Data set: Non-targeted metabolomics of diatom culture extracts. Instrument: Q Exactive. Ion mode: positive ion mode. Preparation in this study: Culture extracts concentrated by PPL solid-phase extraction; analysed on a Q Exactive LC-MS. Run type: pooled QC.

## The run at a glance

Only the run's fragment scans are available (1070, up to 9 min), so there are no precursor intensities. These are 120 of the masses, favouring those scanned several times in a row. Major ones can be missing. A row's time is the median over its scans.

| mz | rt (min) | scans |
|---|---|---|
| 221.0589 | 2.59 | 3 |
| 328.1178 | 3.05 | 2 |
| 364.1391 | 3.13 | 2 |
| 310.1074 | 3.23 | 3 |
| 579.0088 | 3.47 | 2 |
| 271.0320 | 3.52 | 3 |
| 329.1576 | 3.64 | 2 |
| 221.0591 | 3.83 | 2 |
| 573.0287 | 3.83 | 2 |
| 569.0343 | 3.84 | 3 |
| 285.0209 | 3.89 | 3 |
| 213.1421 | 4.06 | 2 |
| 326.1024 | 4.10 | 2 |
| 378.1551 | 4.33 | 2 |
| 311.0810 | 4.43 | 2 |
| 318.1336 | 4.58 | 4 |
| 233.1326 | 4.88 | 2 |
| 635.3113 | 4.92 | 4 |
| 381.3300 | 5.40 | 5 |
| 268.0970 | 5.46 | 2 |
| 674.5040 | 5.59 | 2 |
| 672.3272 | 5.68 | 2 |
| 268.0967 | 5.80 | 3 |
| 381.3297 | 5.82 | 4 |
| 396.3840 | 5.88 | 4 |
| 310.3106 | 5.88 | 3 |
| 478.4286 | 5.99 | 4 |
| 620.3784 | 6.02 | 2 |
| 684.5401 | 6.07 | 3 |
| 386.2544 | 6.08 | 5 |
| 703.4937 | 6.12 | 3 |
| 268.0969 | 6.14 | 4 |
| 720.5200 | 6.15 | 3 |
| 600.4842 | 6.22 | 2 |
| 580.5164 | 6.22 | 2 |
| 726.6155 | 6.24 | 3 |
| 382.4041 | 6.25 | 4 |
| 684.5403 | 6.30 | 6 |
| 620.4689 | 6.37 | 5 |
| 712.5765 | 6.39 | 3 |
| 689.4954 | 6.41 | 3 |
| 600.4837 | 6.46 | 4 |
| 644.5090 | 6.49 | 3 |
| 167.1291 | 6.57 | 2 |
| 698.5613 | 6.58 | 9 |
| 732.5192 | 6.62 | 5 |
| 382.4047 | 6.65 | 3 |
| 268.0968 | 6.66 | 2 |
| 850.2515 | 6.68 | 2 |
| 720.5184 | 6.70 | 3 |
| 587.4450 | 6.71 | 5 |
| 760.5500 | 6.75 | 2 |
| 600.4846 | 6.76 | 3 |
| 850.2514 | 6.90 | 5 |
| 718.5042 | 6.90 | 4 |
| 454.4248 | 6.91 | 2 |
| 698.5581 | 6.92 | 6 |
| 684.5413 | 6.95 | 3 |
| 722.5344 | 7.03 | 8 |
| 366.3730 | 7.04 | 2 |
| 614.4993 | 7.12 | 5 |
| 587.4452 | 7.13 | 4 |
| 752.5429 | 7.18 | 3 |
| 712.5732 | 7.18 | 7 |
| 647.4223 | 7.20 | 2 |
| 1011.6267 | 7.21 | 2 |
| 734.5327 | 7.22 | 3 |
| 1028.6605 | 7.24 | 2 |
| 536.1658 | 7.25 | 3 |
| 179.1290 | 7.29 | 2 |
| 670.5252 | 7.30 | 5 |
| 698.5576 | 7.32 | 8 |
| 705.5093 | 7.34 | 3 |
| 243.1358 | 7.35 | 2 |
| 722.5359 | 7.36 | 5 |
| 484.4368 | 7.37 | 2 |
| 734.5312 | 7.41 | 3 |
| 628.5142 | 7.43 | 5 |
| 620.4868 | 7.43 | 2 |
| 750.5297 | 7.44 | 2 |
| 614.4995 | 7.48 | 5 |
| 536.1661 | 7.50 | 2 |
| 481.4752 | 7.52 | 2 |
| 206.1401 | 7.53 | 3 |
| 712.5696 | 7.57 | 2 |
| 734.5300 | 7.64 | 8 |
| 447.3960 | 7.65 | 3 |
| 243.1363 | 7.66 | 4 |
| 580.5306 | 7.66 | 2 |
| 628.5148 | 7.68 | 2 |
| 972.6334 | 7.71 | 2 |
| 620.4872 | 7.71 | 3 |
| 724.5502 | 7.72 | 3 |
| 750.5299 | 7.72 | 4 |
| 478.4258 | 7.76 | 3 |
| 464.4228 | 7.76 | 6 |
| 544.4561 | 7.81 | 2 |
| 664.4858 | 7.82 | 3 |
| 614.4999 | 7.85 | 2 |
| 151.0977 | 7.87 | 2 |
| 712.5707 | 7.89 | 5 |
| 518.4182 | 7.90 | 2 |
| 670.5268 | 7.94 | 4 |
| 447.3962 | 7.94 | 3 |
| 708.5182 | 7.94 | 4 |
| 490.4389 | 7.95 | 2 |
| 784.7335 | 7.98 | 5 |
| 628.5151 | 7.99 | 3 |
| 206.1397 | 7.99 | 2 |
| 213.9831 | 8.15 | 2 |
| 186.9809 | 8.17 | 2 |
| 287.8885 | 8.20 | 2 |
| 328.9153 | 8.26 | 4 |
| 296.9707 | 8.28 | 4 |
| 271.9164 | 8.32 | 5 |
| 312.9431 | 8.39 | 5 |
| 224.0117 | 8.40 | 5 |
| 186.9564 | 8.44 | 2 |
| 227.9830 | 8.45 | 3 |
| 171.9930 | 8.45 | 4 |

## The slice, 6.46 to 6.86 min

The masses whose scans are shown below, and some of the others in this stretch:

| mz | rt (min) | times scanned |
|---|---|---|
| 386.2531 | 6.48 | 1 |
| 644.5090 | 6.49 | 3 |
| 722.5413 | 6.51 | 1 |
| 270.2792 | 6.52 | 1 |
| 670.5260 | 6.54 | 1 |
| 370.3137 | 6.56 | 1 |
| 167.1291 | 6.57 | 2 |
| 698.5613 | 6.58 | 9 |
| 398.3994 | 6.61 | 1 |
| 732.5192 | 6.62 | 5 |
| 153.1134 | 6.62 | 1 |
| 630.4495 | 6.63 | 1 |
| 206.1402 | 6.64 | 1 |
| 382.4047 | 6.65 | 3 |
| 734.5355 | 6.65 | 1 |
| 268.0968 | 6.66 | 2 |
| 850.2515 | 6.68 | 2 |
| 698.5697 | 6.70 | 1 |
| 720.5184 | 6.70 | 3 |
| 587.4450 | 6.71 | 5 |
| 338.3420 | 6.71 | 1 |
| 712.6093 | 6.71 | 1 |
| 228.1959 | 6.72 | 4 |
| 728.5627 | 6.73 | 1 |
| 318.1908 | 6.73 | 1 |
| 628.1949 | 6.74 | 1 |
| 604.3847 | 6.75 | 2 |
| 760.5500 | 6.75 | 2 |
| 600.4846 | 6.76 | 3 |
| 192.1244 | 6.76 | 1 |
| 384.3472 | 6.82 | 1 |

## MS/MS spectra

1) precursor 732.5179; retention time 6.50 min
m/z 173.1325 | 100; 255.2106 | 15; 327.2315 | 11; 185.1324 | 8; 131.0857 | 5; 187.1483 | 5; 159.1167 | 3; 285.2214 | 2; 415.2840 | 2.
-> [M+NH4]+ of C46H66O6; best candidate, uncertain: CC(C)c1ccc2c(c1)CCC1C(C)(C(=O)OCCOCCOCCOC(=O)C3(C)CCCC4(C)c5ccc(C(C)C)cc5CCC34)CCCC21C. Likely class: Prenol lipids.
Chance of each structure for C46H66O6 [M+NH4]+: CC(C)c1ccc2c(c1)CCC1C(C)(C(=O)OCCOCCOCCOC(=O)C3(C)CCCC4(C)c5ccc(C(C)C)cc5CCC34)CCCC21C: 0.64; not listed: 0.36
Assigned peaks: 327.2315 = C22H31O2+; 255.2106 = C19H27+; 187.1483 = C14H19+; 185.1324 = C14H17+; 173.1325 = C13H17+; 131.0857 = C10H11+

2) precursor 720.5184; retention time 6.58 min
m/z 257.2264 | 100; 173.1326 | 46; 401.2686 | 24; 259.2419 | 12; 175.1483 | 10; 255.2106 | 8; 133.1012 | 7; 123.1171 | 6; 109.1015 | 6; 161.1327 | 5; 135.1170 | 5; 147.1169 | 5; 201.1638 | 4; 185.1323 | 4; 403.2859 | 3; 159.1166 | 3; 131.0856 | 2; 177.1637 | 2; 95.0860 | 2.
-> Ion C45H70NO6+, likely [M+NH4]+ of C45H66O6; structure open. Likely class: Prenol lipids.
Assigned peaks: 401.2686 = C25H37O4+; 259.2419 = C19H31+; 257.2264 = C19H29+; 255.2106 = C19H27+; 201.1638 = C15H21+; 175.1483 = C13H19+; 173.1326 = C13H17+; 161.1327 = C12H17+; 147.1169 = C11H15+; 135.1170 = C10H15+; 133.1012 = C10H13+; 123.1171 = C9H15+; 109.1015 = C8H13+

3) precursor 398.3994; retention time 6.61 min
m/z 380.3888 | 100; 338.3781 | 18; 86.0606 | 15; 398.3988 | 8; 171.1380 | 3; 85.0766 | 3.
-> Ion C25H52NO2+, likely [M+H]+ of C25H51NO2; structure open.
Chance of each structure for C25H51NO2 [M+H]+: N-(3-hydroxypropyl)docosanamide, CCCCCCCCCCCCCCCCCCCCCC(=O)NCCCO: 0.18; N-(2-hydroxypropyl)docosanamide, CCCCCCCCCCCCCCCCCCCCCC(=O)NCC(C)O: 0.08; not listed: 0.74
Assigned peaks: 398.3988 = C25H52NO2+ precursor; 380.3888 = C25H50NO+; 338.3781 = C23H48N+; 86.0606 = C4H8NO+

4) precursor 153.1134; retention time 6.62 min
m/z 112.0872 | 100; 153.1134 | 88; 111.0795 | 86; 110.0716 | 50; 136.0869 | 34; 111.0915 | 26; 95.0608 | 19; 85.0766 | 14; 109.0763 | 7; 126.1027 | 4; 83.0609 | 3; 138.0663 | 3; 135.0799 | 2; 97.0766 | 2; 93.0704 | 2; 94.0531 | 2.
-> The ion is C7H13N4+.
Assigned peaks: 153.1134 = C7H13N4+ precursor; 136.0869 = C7H10N3+; 126.1027 = C6H12N3+; 112.0872 = C5H10N3+; 111.0915 = C6H11N2+; 110.0716 = C5H8N3+; 109.0763 = C6H9N2+; 95.0608 = C5H7N2+; 85.0766 = C4H9N2+

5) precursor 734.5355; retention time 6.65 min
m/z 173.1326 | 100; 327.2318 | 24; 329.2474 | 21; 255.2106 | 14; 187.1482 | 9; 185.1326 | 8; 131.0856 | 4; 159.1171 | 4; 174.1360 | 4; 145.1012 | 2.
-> Best ion formula, uncertain: C46H72NO6+.
Assigned peaks: 329.2474 = C22H33O2+; 327.2318 = C22H31O2+; 255.2106 = C19H27+; 187.1482 = C14H19+; 185.1326 = C14H17+; 173.1326 = C13H17+; 159.1171 = C12H15+; 131.0856 = C10H11+

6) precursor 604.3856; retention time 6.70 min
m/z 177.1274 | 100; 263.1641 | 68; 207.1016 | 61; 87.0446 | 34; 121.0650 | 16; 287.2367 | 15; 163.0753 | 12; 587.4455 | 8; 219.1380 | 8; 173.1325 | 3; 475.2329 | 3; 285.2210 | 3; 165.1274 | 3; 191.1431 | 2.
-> [M+NH4]+ of C34H50O8, probably Cc1cc(CCC(=O)OCCOCCOCCOC(=O)CCc2cc(C)c(O)c(C(C)(C)C)c2)cc(C(C)(C)C)c1O. Likely class: Benzene and substituted derivatives.
Chance of each structure for C34H50O8 [M+NH4]+: Cc1cc(CCC(=O)OCCOCCOCCOC(=O)CCc2cc(C)c(O)c(C(C)(C)C)c2)cc(C(C)(C)C)c1O: 0.83; not listed: 0.17
Assigned peaks: 287.2367 = C20H31O+; 263.1641 = C16H23O3+ (*CCOC(=O)CCc1cc(C)c(O)c(C(C)(C)C)c1); 219.1380 = C14H19O2+ (*C(=O)CCc1cc(C)c(O)c(C(C)(C)C)c1); 207.1016 = C12H15O3+; 177.1274 = C12H17O+ (*Cc1cc(C)c(O)c(C(C)(C)C)c1); 163.0753 = C10H11O2+; 121.0650 = C8H9O+; 87.0446 = C4H7O2+

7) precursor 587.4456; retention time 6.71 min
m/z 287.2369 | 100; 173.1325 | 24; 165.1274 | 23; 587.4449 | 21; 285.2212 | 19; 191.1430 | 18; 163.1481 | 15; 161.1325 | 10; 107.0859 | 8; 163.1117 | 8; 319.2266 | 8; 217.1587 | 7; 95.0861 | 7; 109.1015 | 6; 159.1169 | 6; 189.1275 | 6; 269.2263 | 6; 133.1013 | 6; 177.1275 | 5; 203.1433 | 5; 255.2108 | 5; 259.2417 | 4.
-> Ranked ion formulas (unconfirmed): C40H59O3+, score 0.75; C33H64O6P+, score 0.11. Under C40H59O3+: fragment formulas: 319.2266 C20H31O3+, 287.2369 C20H31O+, 285.2212 C20H29O+, 269.2263 C20H29+, 259.2417 C19H31+, 255.2108 C19H27+, 217.1587 C15H21O+, 203.1433 C14H19O+, 191.1430 C13H19O+, 189.1275 C13H17O+, 177.1275 C12H17O+, 173.1325 C13H17+, 165.1274 C11H17O+, 163.1481 C12H19+, 163.1117 C11H15O+, 161.1325 C12H17+, 159.1169 C12H15+, 133.1013 C10H13+, 109.1015 C8H13+, 107.0859 C8H11+, 95.0861 C7H11+.

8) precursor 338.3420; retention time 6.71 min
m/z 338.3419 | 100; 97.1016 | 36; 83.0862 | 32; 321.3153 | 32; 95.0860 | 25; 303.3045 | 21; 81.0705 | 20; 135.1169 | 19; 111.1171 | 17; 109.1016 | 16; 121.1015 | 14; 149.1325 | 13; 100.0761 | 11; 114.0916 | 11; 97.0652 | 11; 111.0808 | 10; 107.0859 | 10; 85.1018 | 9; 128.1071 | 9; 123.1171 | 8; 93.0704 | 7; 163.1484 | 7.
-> Ion C22H44NO+, likely [M+H]+ of C22H43NO; structure open. Likely class: Fatty Acyls.
Assigned peaks: 338.3419 = C22H44NO+ precursor; 321.3153 = C22H41O+; 303.3045 = C22H39+; 163.1484 = C12H19+; 149.1325 = C11H17+; 135.1169 = C10H15+; 128.1071 = C7H14NO+; 123.1171 = C9H15+; 121.1015 = C9H13+; 114.0916 = C6H12NO+; 111.1171 = C8H15+; 111.0808 = C7H11O+; 109.1016 = C8H13+; 107.0859 = C8H11+; 100.0761 = C5H10NO+; 97.1016 = C7H13+; 97.0652 = C6H9O+; 95.0860 = C7H11+; 93.0704 = C7H9+; 85.1018 = C6H13+; 83.0862 = C6H11+; 81.0705 = C6H9+

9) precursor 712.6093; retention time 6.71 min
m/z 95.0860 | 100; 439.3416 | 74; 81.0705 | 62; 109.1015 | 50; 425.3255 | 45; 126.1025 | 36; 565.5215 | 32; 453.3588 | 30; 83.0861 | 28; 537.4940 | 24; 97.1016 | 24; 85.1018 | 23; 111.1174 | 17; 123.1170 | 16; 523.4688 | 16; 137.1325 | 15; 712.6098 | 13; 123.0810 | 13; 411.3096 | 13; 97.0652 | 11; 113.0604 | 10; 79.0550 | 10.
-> Best ion formula, uncertain: C42H82NO7+.
Assigned peaks: 712.6098 = C42H82NO7+ precursor; 565.5215 = C36H69O4+; 453.3588 = C27H49O5+; 439.3416 = C26H47O5+; 425.3255 = C25H45O5+; 137.1325 = C10H17+; 123.1170 = C9H15+; 123.0810 = C8H11O+; 113.0604 = C6H9O2+; 111.1174 = C8H15+; 109.1015 = C8H13+; 97.1016 = C7H13+; 97.0652 = C6H9O+; 95.0860 = C7H11+; 85.1018 = C6H13+; 83.0861 = C6H11+; 81.0705 = C6H9+; 79.0550 = C6H7+

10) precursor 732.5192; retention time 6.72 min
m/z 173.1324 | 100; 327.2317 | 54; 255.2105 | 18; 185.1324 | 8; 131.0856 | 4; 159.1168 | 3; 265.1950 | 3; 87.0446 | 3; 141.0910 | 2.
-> [M+NH4]+ of C46H66O6; best candidate, uncertain: CC(C)c1ccc2c(c1)CCC1C(C)(C(=O)OCCOCCOCCOC(=O)C3(C)CCCC4(C)c5ccc(C(C)C)cc5CCC34)CCCC21C. Likely class: Prenol lipids.
Chance of each structure for C46H66O6 [M+NH4]+: CC(C)c1ccc2c(c1)CCC1C(C)(C(=O)OCCOCCOCCOC(=O)C3(C)CCCC4(C)c5ccc(C(C)C)cc5CCC34)CCCC21C: 0.65; not listed: 0.35
Assigned peaks: 327.2317 = C22H31O2+; 255.2105 = C19H27+; 185.1324 = C14H17+; 173.1324 = C13H17+

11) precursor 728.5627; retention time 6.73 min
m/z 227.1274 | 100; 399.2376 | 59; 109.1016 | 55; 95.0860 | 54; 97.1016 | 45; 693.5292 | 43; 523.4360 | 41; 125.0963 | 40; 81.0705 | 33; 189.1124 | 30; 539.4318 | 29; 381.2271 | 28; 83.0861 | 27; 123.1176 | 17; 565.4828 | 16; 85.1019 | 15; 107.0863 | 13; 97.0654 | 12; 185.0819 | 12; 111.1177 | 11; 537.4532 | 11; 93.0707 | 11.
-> Precursor loses H2O + NH3 to 693.5292. Fragments with one fitting formula: 123.1176 C9H15+, 111.1177 C8H15+, 109.1016 C8H13+, 107.0863 C8H11+, 97.1016 C7H13+, 97.0654 C6H9O+, 95.0860 C7H11+, 93.0707 C7H9+, 85.1019 C6H13+, 83.0861 C6H11+, 81.0705 C6H9+.

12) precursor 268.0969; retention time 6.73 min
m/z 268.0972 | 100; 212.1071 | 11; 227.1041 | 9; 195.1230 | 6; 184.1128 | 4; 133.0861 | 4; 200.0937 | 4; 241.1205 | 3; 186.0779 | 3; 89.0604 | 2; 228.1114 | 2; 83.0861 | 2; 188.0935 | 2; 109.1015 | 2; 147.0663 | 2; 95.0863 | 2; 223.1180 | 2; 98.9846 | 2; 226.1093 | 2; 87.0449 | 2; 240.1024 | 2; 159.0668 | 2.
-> Best ion formula, uncertain: C16H14NO3+.

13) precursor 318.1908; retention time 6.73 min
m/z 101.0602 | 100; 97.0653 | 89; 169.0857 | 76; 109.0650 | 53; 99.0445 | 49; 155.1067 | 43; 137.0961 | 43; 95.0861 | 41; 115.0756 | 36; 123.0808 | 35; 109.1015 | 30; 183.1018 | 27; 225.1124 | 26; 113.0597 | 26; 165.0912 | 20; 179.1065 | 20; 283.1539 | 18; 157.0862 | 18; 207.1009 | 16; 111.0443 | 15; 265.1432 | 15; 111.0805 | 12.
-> The ion is C15H28NO6+.
Assigned peaks: 283.1539 = C15H23O5+; 265.1432 = C15H21O4+; 225.1124 = C12H17O4+; 183.1018 = C10H15O3+; 169.0857 = C9H13O3+; 165.0912 = C10H13O2+; 157.0862 = C8H13O3+; 155.1067 = C9H15O2+; 137.0961 = C9H13O+; 123.0808 = C8H11O+; 115.0756 = C6H11O2+; 113.0597 = C6H9O2+; 111.0805 = C7H11O+; 111.0443 = C6H7O2+; 109.1015 = C8H13+; 109.0650 = C7H9O+; 101.0602 = C5H9O2+; 99.0445 = C5H7O2+; 97.0653 = C6H9O+; 95.0861 = C7H11+

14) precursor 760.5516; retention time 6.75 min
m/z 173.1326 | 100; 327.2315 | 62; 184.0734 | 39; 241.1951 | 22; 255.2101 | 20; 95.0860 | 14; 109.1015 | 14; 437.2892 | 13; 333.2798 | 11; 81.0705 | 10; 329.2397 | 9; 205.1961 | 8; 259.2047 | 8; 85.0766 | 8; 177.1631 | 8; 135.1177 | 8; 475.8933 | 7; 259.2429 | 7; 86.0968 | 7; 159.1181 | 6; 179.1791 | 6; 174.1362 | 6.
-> Best ion formula, uncertain: C41H79NO9P+. A better scan would help confirm this.
Assigned peaks: 437.2892 = C25H41O6+; 333.2798 = C22H37O2+; 259.2429 = C19H31+; 241.1951 = C18H25+; 205.1961 = C15H25+; 184.0734 = C5H15NO4P+; 179.1791 = C13H23+; 173.1326 = C13H17+; 159.1181 = C12H15+; 135.1177 = C10H15+; 109.1015 = C8H13+; 95.0860 = C7H11+; 86.0968 = C5H12N+; 81.0705 = C6H9+

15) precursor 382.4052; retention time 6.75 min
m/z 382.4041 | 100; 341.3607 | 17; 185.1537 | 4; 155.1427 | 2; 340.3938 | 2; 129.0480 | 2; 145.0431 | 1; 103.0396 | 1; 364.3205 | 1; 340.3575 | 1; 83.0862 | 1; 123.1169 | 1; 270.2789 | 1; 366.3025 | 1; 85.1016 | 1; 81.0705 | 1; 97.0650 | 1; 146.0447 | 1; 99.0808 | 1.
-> Fragments with one fitting formula: 103.0396 C4H7O3+, 83.0862 C6H11+.

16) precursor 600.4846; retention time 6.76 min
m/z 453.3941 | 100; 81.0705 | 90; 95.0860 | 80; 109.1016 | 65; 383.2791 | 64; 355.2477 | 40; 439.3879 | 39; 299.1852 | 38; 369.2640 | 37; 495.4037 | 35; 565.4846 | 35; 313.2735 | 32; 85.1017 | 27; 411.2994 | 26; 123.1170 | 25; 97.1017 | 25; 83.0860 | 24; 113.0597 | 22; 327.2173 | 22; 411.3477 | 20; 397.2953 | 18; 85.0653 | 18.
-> Best ion formula, uncertain: C34H66NO7+.
Assigned peaks: 495.4037 = C30H55O5+; 453.3941 = C28H53O4+; 411.3477 = C25H47O4+; 411.2994 = C23H41NO5+•; 397.2953 = C23H41O5+; 383.2791 = C22H39O5+; 369.2640 = C21H37O5+; 355.2477 = C20H35O5+; 327.2173 = C18H31O5+; 313.2735 = C19H37O3+; 299.1852 = C16H27O5+; 123.1170 = C9H15+; 113.0597 = C6H9O2+; 109.1016 = C8H13+; 97.1017 = C7H13+; 95.0860 = C7H11+; 85.1017 = C6H13+; 85.0653 = C5H9O+; 83.0860 = C6H11+; 81.0705 = C6H9+

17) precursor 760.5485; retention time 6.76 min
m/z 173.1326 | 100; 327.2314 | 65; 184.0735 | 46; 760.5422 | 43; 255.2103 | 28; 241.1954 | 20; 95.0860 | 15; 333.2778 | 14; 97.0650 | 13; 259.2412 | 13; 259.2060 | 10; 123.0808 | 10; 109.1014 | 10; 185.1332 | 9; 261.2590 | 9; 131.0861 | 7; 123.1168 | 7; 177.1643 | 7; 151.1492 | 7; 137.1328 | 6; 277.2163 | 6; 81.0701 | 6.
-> Best ion formula, uncertain: C41H79NO9P+. Likely class: Glycerophospholipids.
Assigned peaks: 760.5422 = C41H79NO9P+ precursor; 277.2163 = C18H29O2+; 261.2590 = C19H33+; 259.2060 = C18H27O+; 255.2103 = C19H27+; 241.1954 = C18H25+; 185.1332 = C14H17+; 184.0735 = C5H15NO4P+; 177.1643 = C13H21+; 173.1326 = C13H17+; 151.1492 = C11H19+; 137.1328 = C10H17+; 131.0861 = C10H11+; 123.1168 = C9H15+; 123.0808 = C8H11O+; 109.1014 = C8H13+; 97.0650 = C6H9O+; 95.0860 = C7H11+; 81.0701 = C6H9+

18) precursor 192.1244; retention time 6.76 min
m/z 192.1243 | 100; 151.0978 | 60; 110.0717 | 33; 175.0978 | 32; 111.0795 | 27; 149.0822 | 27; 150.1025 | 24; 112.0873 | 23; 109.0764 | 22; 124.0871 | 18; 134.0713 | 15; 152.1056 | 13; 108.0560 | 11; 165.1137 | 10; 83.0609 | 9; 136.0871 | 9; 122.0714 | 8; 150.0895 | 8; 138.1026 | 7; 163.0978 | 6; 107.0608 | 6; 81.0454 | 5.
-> The ion is C9H14N5+.
Assigned peaks: 192.1243 = C9H14N5+ precursor; 175.0978 = C9H11N4+; 165.1137 = C8H13N4+; 163.0978 = C8H11N4+; 152.1056 = C7H12N4+•; 151.0978 = C7H11N4+; 150.1025 = C8H12N3+; 150.0895 = C7H10N4+•; 149.0822 = C7H9N4+; 138.1026 = C7H12N3+; 136.0871 = C7H10N3+; 134.0713 = C7H8N3+; 124.0871 = C6H10N3+; 122.0714 = C6H8N3+; 112.0873 = C5H10N3+; 110.0717 = C5H8N3+; 109.0764 = C6H9N2+; 108.0560 = C5H6N3+; 107.0608 = C6H7N2+; 83.0609 = C4H7N2+; 81.0454 = C4H5N2+

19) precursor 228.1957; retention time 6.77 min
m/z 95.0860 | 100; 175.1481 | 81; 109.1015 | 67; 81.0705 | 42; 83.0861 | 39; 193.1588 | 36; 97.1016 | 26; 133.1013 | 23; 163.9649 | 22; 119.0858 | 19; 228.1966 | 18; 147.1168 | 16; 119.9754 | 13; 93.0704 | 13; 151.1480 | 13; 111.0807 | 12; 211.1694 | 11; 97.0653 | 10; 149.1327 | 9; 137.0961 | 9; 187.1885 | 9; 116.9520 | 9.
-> The ion is C13H26NO2+. Likely class: Fatty Acyls.
Assigned peaks: 228.1966 = C13H26NO2+ precursor; 211.1694 = C13H23O2+; 193.1588 = C13H21O+; 175.1481 = C13H19+; 151.1480 = C11H19+; 149.1327 = C11H17+; 147.1168 = C11H15+; 133.1013 = C10H13+; 119.0858 = C9H11+; 111.0807 = C7H11O+; 109.1015 = C8H13+; 97.1016 = C7H13+; 97.0653 = C6H9O+; 95.0860 = C7H11+; 93.0704 = C7H9+; 83.0861 = C6H11+; 81.0705 = C6H9+

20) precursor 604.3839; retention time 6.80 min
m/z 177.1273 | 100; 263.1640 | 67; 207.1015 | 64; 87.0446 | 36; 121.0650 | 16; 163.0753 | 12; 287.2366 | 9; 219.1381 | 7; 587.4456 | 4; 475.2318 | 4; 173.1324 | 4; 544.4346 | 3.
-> [M+NH4]+ of C34H50O8, probably Cc1cc(CCC(=O)OCCOCCOCCOC(=O)CCc2cc(C)c(O)c(C(C)(C)C)c2)cc(C(C)(C)C)c1O. Likely class: Benzene and substituted derivatives.
Chance of each structure for C34H50O8 [M+NH4]+: Cc1cc(CCC(=O)OCCOCCOCCOC(=O)CCc2cc(C)c(O)c(C(C)(C)C)c2)cc(C(C)(C)C)c1O: 0.84; not listed: 0.16
Assigned peaks: 287.2366 = C20H31O+; 263.1640 = C16H23O3+ (*CCOC(=O)CCc1cc(C)c(O)c(C(C)(C)C)c1); 219.1381 = C14H19O2+ (*C(=O)CCc1cc(C)c(O)c(C(C)(C)C)c1); 207.1015 = C12H15O3+; 177.1273 = C12H17O+ (*Cc1cc(C)c(O)c(C(C)(C)C)c1); 163.0753 = C10H11O2+; 121.0650 = C8H9O+; 87.0446 = C4H7O2+

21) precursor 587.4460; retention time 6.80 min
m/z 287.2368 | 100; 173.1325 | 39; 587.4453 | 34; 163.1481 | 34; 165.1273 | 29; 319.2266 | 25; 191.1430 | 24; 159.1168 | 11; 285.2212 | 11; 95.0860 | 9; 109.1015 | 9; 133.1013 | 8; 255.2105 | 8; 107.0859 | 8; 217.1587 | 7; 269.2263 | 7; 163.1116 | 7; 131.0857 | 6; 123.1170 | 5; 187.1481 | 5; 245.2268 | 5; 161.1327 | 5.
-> Ranked ion formulas (unconfirmed): C40H59O3+, score 0.79; C33H64O6P+, score 0.09. Under C40H59O3+: fragments: 319.2266 C20H31O3+, 287.2368 C20H31O+, 285.2212 C20H29O+, 269.2263 C20H29+, 255.2105 C19H27+, 245.2268 C18H29+, 217.1587 C15H21O+, 191.1430 C13H19O+, 187.1481 C14H19+, 173.1325 C13H17+, 165.1273 C11H17O+, 163.1481 C12H19+, 163.1116 C11H15O+, 161.1327 C12H17+, 159.1168 C12H15+, 133.1013 C10H13+, 131.0857 C10H11+, 123.1170 C9H15+, 109.1015 C8H13+, 107.0859 C8H11+, 95.0860 C7H11+.

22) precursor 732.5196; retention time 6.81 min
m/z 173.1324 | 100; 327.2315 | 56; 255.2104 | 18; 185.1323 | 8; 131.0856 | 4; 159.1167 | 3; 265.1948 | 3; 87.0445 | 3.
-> [M+NH4]+ of C46H66O6; best candidate, uncertain: CC(C)c1ccc2c(c1)CCC1C(C)(C(=O)OCCOCCOCCOC(=O)C3(C)CCCC4(C)c5ccc(C(C)C)cc5CCC34)CCCC21C. Likely class: Prenol lipids.
Chance of each structure for C46H66O6 [M+NH4]+: CC(C)c1ccc2c(c1)CCC1C(C)(C(=O)OCCOCCOCCOC(=O)C3(C)CCCC4(C)c5ccc(C(C)C)cc5CCC34)CCCC21C: 0.65; not listed: 0.35
Assigned peaks: 327.2315 = C22H31O2+; 255.2104 = C19H27+; 185.1323 = C14H17+; 173.1324 = C13H17+; 131.0856 = C10H11+

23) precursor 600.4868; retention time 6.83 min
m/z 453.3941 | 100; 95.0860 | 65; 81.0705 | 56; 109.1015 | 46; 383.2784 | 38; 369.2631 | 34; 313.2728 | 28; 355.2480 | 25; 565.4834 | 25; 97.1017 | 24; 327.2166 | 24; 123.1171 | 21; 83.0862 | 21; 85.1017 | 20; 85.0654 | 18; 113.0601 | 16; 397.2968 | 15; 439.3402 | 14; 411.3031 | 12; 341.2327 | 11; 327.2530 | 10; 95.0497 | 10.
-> Best ion formula, uncertain: C34H66NO7+.
Assigned peaks: 453.3941 = C28H53O4+; 397.2968 = C23H41O5+; 369.2631 = C21H37O5+; 355.2480 = C20H35O5+; 341.2327 = C19H33O5+; 327.2530 = C19H35O4+; 327.2166 = C18H31O5+; 123.1171 = C9H15+; 113.0601 = C6H9O2+; 109.1015 = C8H13+; 97.1017 = C7H13+; 95.0860 = C7H11+; 95.0497 = C6H7O+; 85.1017 = C6H13+; 85.0654 = C5H9O+; 83.0862 = C6H11+; 81.0705 = C6H9+

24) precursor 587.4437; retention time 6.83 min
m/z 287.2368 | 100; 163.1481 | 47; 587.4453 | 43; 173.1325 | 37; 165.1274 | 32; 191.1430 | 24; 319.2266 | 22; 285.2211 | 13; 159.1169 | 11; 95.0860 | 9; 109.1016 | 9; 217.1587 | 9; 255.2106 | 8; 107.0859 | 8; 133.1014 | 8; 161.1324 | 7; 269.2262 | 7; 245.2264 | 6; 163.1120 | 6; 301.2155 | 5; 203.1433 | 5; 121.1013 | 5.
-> Ranked ion formulas (unconfirmed): C33H64O6P+, score 0.62; C35H59N2O5+, score 0.15; C40H59O3+, score 0.08. If right, neutral C33H63O6P, [M+H]+. Under C33H64O6P+: fragments: 319.2266 C20H31O3+, 287.2368 C20H31O+, 285.2211 C20H29O+, 269.2262 C20H29+, 255.2106 C19H27+, 245.2264 C18H29+, 217.1587 C15H21O+, 203.1433 C14H19O+, 191.1430 C13H19O+, 173.1325 C13H17+, 165.1274 C11H17O+, 163.1481 C12H19+, 163.1120 C11H15O+, 161.1324 C12H17+, 159.1169 C12H15+, 133.1014 C10H13+, 121.1013 C9H13+, 109.1016 C8H13+, 107.0859 C8H11+, 95.0860 C7H11+.

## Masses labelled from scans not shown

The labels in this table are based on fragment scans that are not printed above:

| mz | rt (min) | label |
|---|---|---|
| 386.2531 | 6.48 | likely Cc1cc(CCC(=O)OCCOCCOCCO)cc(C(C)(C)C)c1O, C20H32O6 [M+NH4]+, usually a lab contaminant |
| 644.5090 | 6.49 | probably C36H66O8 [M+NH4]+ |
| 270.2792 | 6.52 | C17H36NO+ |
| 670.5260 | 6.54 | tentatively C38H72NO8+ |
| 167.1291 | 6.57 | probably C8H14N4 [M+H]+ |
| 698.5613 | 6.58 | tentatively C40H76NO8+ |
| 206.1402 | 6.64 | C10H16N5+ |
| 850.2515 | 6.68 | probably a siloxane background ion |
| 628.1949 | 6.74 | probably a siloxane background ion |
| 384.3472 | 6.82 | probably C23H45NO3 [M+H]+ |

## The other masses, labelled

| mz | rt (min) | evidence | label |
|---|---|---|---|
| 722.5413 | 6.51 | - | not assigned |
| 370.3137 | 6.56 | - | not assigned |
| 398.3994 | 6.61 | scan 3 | probably C25H51NO2 [M+H]+ |
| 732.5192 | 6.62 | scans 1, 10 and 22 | tentatively CC(C)c1ccc2c(c1)CCC1C(C)(C(=O)OCCOCCOCCOC(=O)C3(C)CCCC4(C)c5ccc(C(C)C)cc5CCC34)CCCC21C, C46H66O6 [M+NH4]+, usually a lab contaminant |
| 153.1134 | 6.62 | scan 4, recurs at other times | C7H13N4+ (perhaps background, or a peak's tail) |
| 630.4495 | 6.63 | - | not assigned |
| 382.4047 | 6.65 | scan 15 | not assigned |
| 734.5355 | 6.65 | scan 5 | tentatively C46H72NO6+ |
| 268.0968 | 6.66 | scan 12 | tentatively C16H14NO3+ |
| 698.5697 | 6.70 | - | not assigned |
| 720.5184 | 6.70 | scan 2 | probably C45H66O6 [M+NH4]+ |
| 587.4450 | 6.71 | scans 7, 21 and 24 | not assigned |
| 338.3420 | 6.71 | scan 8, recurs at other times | probably C22H43NO [M+H]+ (perhaps background, or a peak's tail) |
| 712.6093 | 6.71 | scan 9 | tentatively C42H82NO7+ |
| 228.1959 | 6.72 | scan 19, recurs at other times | C13H26NO2+ (perhaps background, or a peak's tail) |
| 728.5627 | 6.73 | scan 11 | not assigned |
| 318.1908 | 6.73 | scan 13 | C15H28NO6+ |
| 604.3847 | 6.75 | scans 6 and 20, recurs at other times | likely Cc1cc(CCC(=O)OCCOCCOCCOC(=O)CCc2cc(C)c(O)c(C(C)(C)C)c2)cc(C(C)(C)C)c1O, C34H50O8 [M+NH4]+, usually a lab contaminant (perhaps background, or a peak's tail) |
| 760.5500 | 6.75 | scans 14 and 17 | tentatively C41H79NO9P+ |
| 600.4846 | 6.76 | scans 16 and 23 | tentatively C34H66NO7+ |
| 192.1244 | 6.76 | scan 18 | C9H14N5+ |